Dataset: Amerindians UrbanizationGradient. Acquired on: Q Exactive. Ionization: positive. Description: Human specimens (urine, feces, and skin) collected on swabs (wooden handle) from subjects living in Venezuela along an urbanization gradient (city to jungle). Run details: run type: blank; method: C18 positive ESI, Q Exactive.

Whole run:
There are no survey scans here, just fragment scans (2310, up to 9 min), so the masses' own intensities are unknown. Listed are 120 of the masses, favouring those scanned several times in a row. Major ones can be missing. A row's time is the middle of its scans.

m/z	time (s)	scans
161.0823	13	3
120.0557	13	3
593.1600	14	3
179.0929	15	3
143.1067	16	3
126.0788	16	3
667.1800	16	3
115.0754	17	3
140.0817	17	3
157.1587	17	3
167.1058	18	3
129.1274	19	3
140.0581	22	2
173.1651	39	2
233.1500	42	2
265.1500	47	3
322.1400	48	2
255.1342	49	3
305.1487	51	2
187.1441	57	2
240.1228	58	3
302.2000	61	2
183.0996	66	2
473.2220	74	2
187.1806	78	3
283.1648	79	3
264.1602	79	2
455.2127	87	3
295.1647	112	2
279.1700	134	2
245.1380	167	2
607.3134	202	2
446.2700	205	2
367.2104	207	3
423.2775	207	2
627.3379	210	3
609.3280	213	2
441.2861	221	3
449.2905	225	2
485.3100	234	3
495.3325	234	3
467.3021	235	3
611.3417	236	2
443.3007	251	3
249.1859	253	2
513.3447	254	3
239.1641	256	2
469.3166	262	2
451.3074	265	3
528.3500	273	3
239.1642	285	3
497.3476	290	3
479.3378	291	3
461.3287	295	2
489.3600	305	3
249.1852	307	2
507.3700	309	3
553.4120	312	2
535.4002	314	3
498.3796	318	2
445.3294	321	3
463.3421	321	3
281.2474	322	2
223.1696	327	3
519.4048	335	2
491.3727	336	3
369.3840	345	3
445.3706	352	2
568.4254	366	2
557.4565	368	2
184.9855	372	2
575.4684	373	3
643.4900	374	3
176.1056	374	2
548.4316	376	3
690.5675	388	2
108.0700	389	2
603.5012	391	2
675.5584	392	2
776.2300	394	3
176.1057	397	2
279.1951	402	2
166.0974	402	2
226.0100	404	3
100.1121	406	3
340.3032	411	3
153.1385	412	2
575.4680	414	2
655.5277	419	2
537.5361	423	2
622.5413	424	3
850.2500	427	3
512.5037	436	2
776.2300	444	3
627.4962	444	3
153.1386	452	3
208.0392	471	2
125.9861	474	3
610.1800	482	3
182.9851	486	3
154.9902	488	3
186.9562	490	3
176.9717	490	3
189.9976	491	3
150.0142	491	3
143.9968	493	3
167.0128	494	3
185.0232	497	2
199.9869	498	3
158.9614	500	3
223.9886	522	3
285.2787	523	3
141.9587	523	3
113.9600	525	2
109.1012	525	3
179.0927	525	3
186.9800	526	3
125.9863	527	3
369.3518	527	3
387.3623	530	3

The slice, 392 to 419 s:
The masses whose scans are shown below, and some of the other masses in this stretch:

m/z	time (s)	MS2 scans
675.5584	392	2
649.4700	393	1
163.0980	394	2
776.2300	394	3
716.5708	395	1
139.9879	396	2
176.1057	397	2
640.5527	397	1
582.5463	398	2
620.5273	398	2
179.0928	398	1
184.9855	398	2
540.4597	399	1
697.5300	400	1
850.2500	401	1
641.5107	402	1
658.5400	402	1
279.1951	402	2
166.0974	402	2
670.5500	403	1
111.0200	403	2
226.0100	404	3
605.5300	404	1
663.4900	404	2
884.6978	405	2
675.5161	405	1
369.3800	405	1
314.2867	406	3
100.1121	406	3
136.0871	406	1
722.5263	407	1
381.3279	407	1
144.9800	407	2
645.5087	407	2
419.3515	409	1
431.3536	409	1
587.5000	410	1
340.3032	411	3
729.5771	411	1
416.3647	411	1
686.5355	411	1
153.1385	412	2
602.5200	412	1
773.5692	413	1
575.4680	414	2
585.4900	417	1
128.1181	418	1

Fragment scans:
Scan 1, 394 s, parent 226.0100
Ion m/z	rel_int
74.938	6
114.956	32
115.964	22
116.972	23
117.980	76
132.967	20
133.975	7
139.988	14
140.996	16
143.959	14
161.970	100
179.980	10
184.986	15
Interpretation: Likely inorganic or metal-containing ion. (p = 0.80)

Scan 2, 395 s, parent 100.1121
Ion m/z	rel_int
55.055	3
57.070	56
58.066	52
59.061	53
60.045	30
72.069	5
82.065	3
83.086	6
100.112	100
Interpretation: C6H14N+; most likely C6H13N as [M+H]+. No structure assigned. (p = 0.95).
Peak formulas, by exact mass: 100.112 C6H14N+ (precursor); 83.086 C6H11+ loss of NH3; 58.066 C3H8N+ loss of C3H6; 57.070 C4H9+ loss of C2H5N; 55.055 C4H7+ loss of C2H7N

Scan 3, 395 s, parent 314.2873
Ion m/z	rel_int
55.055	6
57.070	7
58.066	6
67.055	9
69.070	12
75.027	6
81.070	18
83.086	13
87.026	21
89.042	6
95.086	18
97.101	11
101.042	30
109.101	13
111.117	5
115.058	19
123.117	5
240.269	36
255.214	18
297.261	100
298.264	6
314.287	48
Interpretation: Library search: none. Candidate ion formulas, none certain: C19H40NS+, score 0.62. Top candidate: [M+H]+ of C19H39NS. Assuming C19H40NS+: assigned product ions: 297.261 C19H37S+, 255.214 C16H31S+, 240.269 C16H34N+, 123.117 C9H15+, 115.058 C6H11S+, 111.117 C8H15+, 109.101 C8H13+, 101.042 C5H9S+, 97.101 C7H13+, 95.086 C7H11+, 89.042 C4H9S+, 87.026 C4H7S+, 83.086 C6H11+, 81.070 C6H9+, 75.027 C3H7S+, 69.070 C5H9+, 67.055 C5H7+, 58.066 C3H8N+, 57.070 C4H9+, 55.055 C4H7+. Precursor loses NH3 to 297.261, C3H9N to 255.214.

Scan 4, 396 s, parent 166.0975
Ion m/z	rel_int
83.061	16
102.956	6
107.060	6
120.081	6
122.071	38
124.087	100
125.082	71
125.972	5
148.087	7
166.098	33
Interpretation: C8H12N3O+; most likely C8H11N3O as [M+H]+. No structure assigned. (p = 0.87).
Structure candidates for C8H11N3O [M+H]+, most likely first: N-[(2-methylpyrimidin-4-yl)methyl]acetamide, CC(=O)NCc1ccnc(C)n1 (5%); CC(=O)Cc1cnc(C)nc1N (in silico) (5%); Cc1ncc(CCC=O)c(N)n1 (in silico) (3%); not listed (87%)
Peak formulas, by exact mass: 166.098 C8H12N3O+ (precursor); 148.087 C8H10N3+ loss of H2O; 124.087 C6H10N3+ loss of C2H2O; 122.071 C6H8N3+ loss of C2H4O; 107.060 C6H7N2+ loss of C2H5NO; 83.061 C4H7N2+ loss of C4H5NO

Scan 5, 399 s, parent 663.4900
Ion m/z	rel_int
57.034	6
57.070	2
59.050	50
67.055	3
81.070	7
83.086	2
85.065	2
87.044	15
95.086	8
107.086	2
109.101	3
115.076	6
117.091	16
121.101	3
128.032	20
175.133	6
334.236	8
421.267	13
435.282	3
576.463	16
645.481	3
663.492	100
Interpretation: Best ion formula, uncertain: C36H68N2NaO7+. (p = 0.66).
Structure candidates for C36H68N2O7 [M+Na]+, most likely first: CC(C)CCCCCCCCCCCC(=O)OC(CCCCCCCCCCC(C)C)CC(=O)NCC(=O)NC(CO)C(=O)O (14%); Topostin D (D640), CCCCCCCCCCCCCC(CC(=O)NCC(=O)NC(CO)C(=O)O)OC(=O)CCCCCCCCCCCC(C)C (4%); not listed (82%)
Peak formulas, by exact mass: 663.492 C36H68N2NaO7+ (precursor); 645.481 C36H66N2NaO6+ loss of H2O; 435.282 C22H40N2NaO5+; 421.267 C21H38N2NaO5+; 175.133 C9H19O3+; 128.032 C3H7NNaO3+; 117.091 C6H13O2+; 115.076 C6H11O2+; 109.101 C8H13+; 107.086 C8H11+; 95.086 C7H11+; 87.044 C4H7O2+; 85.065 C5H9O+; 83.086 C6H11+; 81.070 C6H9+; 67.055 C5H7+; 59.050 C3H7O+; 57.070 C4H9+; 57.034 C3H5O+

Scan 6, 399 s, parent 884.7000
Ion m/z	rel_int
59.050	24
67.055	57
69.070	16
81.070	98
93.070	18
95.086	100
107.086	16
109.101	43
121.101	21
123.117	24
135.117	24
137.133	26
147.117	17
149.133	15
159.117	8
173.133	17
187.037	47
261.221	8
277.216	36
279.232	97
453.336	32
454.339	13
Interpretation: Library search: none. No confident formula. Small ions: 173.133 C13H17+, 159.117 C12H15+, 149.133 C11H17+, 147.117 C11H15+, 137.133 C10H17+, 135.117 C10H15+, 123.117 C9H15+, 109.101 C8H13+, 107.086 C8H11+, 95.086 C7H11+, 93.070 C7H9+, 81.070 C6H9+, 69.070 C5H9+, 67.055 C5H7+, 59.050 C3H7O+.

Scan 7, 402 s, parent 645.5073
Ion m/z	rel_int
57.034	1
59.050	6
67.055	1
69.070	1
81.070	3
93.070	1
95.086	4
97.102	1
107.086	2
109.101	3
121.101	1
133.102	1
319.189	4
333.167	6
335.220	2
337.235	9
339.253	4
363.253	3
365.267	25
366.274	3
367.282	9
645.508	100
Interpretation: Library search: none. No confident formula. Small ions: 109.101 C8H13+, 107.086 C8H11+, 97.102 C7H13+, 95.086 C7H11+, 81.070 C6H9+, 69.070 C5H9+, 67.055 C5H7+, 59.050 C3H7O+.

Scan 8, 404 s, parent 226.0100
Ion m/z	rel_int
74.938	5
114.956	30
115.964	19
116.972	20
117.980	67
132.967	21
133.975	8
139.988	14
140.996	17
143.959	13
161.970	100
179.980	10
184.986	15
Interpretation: Likely inorganic or metal-containing ion. (p = 0.80)

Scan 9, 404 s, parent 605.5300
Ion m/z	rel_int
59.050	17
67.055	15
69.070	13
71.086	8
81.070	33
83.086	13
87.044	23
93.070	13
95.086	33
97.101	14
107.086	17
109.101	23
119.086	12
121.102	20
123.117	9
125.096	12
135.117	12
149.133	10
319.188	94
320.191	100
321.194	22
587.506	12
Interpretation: Best ion formula, uncertain: C38H70NO4+. What was isolated is the M+1 isotope of that ion. (p = 0.81)

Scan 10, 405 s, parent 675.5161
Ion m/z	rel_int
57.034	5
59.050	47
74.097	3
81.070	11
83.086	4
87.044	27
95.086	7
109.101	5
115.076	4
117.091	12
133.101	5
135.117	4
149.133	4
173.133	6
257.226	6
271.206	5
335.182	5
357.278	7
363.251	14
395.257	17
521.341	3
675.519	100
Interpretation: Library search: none. No confident formula. Small ions: 173.133 C13H17+, 149.133 C11H17+, 135.117 C10H15+, 109.101 C8H13+, 95.086 C7H11+, 87.044 C4H7O2+, 83.086 C6H11+, 81.070 C6H9+, 74.097 C4H12N+, 59.050 C3H7O+, 57.034 C3H5O+.

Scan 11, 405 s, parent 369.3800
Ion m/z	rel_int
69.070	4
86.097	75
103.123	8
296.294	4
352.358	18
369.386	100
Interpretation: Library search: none. No confident formula. Small ions: 103.123 C5H15N2+, 86.097 C5H12N+, 69.070 C5H9+.

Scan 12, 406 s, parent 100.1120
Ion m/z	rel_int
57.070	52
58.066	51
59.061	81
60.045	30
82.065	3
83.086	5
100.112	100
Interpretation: C6H14N+; most likely C6H13N as [M+H]+. No structure assigned.

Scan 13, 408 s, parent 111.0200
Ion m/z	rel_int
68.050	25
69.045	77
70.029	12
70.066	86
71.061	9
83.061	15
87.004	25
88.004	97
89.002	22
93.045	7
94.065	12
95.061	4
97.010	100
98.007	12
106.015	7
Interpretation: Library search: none. No confident formula.

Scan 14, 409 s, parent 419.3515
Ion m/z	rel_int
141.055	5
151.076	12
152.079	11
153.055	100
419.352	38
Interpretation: C27H47O3+; most likely C27H46O3 as [M+H]+. No structure assigned. (p = 0.88).
Structure candidates for C27H46O3 [M+H]+, most likely first: CCCCCCCCCCCCCCCCCCCCC1=CC(=O)C=C(OC)C1=O (in silico) (8%); COc1c(O)cc(O)cc1CCC(C)CCCC(C)CCCC(C)CCC=C(C)C (4%); not listed (88%)
Peak formulas, by exact mass: 419.352 C27H47O3+ (precursor); 153.055 C8H9O3+; 151.076 C9H11O2+; 141.055 C7H9O3+

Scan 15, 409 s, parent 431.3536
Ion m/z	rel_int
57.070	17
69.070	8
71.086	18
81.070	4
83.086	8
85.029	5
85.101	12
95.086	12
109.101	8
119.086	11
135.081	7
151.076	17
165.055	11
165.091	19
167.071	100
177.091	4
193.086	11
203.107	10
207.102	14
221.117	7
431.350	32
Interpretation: C28H47O3+; most likely C28H46O3 as [M+H]+. No structure assigned. (p = 0.75).
Structure candidates for C28H46O3 [M+H]+, most likely first: CC(=CCC1=C(O)C(C)=C(C)C(=O)C1=O)CCCC(C)CCCC(C)CCCC(C)C (25%); CC1=C(C)C2=C(CCC(C)(CCCC(C)CCCC(C)CCCC(C)C)O2)C(=O)C1=O (19%); 2-hexadecyl-2,7,8-trimethyl-3,4-dihydrochromene-5,6-dione, CCCCCCCCCCCCCCCCC1(C)CCC2=C(O1)C(C)=C(C)C(=O)C2=O (3%); not listed (53%)
Peak formulas, by exact mass: 431.350 C28H47O3+ (precursor); 221.117 C13H17O3+; 207.102 C12H15O3+; 203.107 C13H15O2+; 193.086 C11H13O3+; 177.091 C11H13O2+; 167.071 C9H11O3+; 165.091 C10H13O2+; 165.055 C9H9O3+; 151.076 C9H11O2+; 135.081 C9H11O+; 119.086 C9H11+; 109.101 C8H13+; 95.086 C7H11+; 85.101 C6H13+; 85.029 C4H5O2+; 83.086 C6H11+; 81.070 C6H9+; 71.086 C5H11+; 69.070 C5H9+; 57.070 C4H9+

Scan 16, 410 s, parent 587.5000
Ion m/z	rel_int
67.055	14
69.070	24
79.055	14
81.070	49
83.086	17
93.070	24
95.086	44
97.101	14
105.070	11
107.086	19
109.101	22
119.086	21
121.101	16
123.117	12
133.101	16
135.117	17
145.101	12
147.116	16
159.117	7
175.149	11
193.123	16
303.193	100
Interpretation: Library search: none. Candidate ion formulas, none certain: C33H67N2O6+, score 0.78. Top candidate: [M+H]+ of C33H66N2O6. Assuming C33H67N2O6+: assigned product ions: 303.193 C14H27N2O5+, 193.123 C12H17O2+, 175.149 C13H19+, 159.117 C12H15+, 147.116 C11H15+, 145.101 C11H13+, 135.117 C10H15+, 123.117 C9H15+, 119.086 C9H11+, 109.101 C8H13+, 107.086 C8H11+, 105.070 C8H9+, 97.101 C7H13+, 95.086 C7H11+, 93.070 C7H9+, 83.086 C6H11+, 81.070 C6H9+, 79.055 C6H7+, 69.070 C5H9+, 67.055 C5H7+.

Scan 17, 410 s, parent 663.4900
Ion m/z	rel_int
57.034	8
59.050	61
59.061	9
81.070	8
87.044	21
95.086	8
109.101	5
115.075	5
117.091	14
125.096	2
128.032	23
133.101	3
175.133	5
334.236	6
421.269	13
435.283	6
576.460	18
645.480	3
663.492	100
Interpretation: C36H68N2NaO7+; most likely C36H68N2O7 as [M+Na]+. No structure assigned. (p = 0.96). Likely class: Carboxylic acids and derivatives.
Structure candidates for C36H68N2O7 [M+Na]+, most likely first: CC(C)CCCCCCCCCCCC(=O)OC(CCCCCCCCCCC(C)C)CC(=O)NCC(=O)NC(CO)C(=O)O (19%); CC(C)CCCCCCCCCCCC(CC(=O)NCC(=O)NC(CO)C(=O)O)OC(=O)CCCCCCCCCCC(C)C (in silico) (4%); Topostin D (D640), CCCCCCCCCCCCCC(CC(=O)NCC(=O)NC(CO)C(=O)O)OC(=O)CCCCCCCCCCCC(C)C (4%); NAGlySer 15:0/16:0, CCCCCCCCCCCCCCC(=O)OC(CCCCCCCC)CCCCCCC(=O)NCC(=O)NC(CO)C(=O)O (4%); not listed (69%)
Peak formulas, by exact mass: 663.492 C36H68N2NaO7+ (precursor); 645.480 C36H66N2NaO6+ loss of H2O; 435.283 C22H40N2NaO5+; 421.269 C21H38N2NaO5+; 334.236 C18H33NNaO3+; 175.133 C9H19O3+; 128.032 C3H7NNaO3+; 125.096 C8H13O+; 117.091 C6H13O2+; 115.075 C6H11O2+; 109.101 C8H13+; 95.086 C7H11+; 87.044 C4H7O2+; 81.070 C6H9+; 59.061 C2H7N2+; 59.050 C3H7O+; 57.034 C3H5O+

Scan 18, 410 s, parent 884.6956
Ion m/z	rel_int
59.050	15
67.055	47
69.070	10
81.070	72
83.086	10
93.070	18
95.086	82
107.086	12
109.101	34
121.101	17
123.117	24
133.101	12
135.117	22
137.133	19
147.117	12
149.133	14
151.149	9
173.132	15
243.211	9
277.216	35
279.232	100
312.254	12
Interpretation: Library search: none. No confident formula. Small ions: 173.132 C13H17+, 151.149 C11H19+, 149.133 C11H17+, 147.117 C11H15+, 137.133 C10H17+, 135.117 C10H15+, 123.117 C9H15+, 109.101 C8H13+, 107.086 C8H11+, 95.086 C7H11+, 93.070 C7H9+, 83.086 C6H11+, 81.070 C6H9+, 69.070 C5H9+, 67.055 C5H7+, 59.050 C3H7O+.

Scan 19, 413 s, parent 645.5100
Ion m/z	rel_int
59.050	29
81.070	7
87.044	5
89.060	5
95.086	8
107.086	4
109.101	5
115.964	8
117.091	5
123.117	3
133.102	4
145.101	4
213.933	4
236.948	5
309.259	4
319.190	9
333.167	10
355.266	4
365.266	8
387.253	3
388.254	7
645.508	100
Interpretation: Best ion formula, uncertain: C38H70NaO6+.
Peak formulas, by exact mass: 645.508 C38H70NaO6+ (precursor); 387.253 C22H36NaO4+; 365.266 C20H38NaO4+; 333.167 C17H26NaO5+; 309.259 C23H33+; 145.101 C11H13+; 123.117 C9H15+; 117.091 C6H13O2+; 109.101 C8H13+; 107.086 C8H11+; 95.086 C7H11+; 87.044 C4H7O2+; 81.070 C6H9+; 59.050 C3H7O+

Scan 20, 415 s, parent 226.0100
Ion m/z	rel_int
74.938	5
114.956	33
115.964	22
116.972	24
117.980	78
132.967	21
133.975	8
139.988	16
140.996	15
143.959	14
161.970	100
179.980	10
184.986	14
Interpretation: Likely inorganic or metal-containing ion. (p = 0.80)

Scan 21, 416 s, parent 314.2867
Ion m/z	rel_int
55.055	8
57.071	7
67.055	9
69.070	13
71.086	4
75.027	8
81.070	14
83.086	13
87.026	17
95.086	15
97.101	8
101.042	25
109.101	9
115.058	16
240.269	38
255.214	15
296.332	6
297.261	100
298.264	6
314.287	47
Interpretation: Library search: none. Candidate ion formulas, none certain: C19H40NS+, score 0.28. Precursor loses NH3 to 297.261, C3H9N to 255.214. Small ions: 109.101 C8H13+, 97.101 C7H13+, 95.086 C7H11+, 83.086 C6H11+, 81.070 C6H9+, 69.070 C5H9+, 67.055 C5H7+, 57.071 C4H9+, 55.055 C4H7+.

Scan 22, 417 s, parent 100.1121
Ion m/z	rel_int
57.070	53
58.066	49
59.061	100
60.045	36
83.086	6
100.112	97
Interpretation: C6H14N+; most likely C6H13N as [M+H]+. No structure assigned.

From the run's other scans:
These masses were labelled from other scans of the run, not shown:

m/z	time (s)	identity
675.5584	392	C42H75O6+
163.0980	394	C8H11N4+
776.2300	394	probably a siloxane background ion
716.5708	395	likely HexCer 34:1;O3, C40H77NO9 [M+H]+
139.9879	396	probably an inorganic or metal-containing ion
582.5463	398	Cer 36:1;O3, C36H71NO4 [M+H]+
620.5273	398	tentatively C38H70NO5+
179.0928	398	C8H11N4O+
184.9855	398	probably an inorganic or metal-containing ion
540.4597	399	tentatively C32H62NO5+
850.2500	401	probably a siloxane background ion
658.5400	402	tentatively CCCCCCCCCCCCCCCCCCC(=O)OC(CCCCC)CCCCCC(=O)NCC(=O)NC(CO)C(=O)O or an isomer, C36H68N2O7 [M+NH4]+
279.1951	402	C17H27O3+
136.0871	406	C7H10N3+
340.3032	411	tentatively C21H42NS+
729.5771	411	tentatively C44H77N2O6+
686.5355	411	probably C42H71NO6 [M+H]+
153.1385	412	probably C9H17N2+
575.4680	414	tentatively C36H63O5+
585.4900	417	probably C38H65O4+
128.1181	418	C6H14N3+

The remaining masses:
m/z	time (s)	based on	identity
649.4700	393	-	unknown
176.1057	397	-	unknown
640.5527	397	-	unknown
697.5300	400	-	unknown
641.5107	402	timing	probably [M+H]+ of the molecule that gives 658.5400 (C36H68N2O7)
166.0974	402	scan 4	probably C8H11N3O [M+H]+
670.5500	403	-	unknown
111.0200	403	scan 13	unknown
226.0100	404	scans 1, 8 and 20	probably an inorganic or metal-containing ion
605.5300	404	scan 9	perhaps an isotope peak of C38H70NO4+
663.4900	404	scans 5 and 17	probably C36H68N2O7 [M+Na]+
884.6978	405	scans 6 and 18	unknown
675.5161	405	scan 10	unknown
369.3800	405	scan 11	unknown
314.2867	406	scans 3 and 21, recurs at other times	unknown (perhaps background, or a peak's tail)
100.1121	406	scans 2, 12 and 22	probably C6H13N [M+H]+
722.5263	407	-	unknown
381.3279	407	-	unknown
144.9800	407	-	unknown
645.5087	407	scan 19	tentatively C38H70NaO6+
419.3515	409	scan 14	probably C27H46O3 [M+H]+
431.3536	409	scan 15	probably C28H46O3 [M+H]+
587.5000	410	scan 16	unknown
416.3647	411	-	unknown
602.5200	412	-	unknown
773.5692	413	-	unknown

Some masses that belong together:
- At 402 s, 2 masses probably come from one molecule, tentatively CCCCCCCCCCCCCCCCCCC(=O)OC(CCCCC)CCCCCC(=O)NCC(=O)NC(CO)C(=O)O or an isomer (C36H68N2O7): 658.5400 [M+NH4]+ and 641.5107 [M+H]+.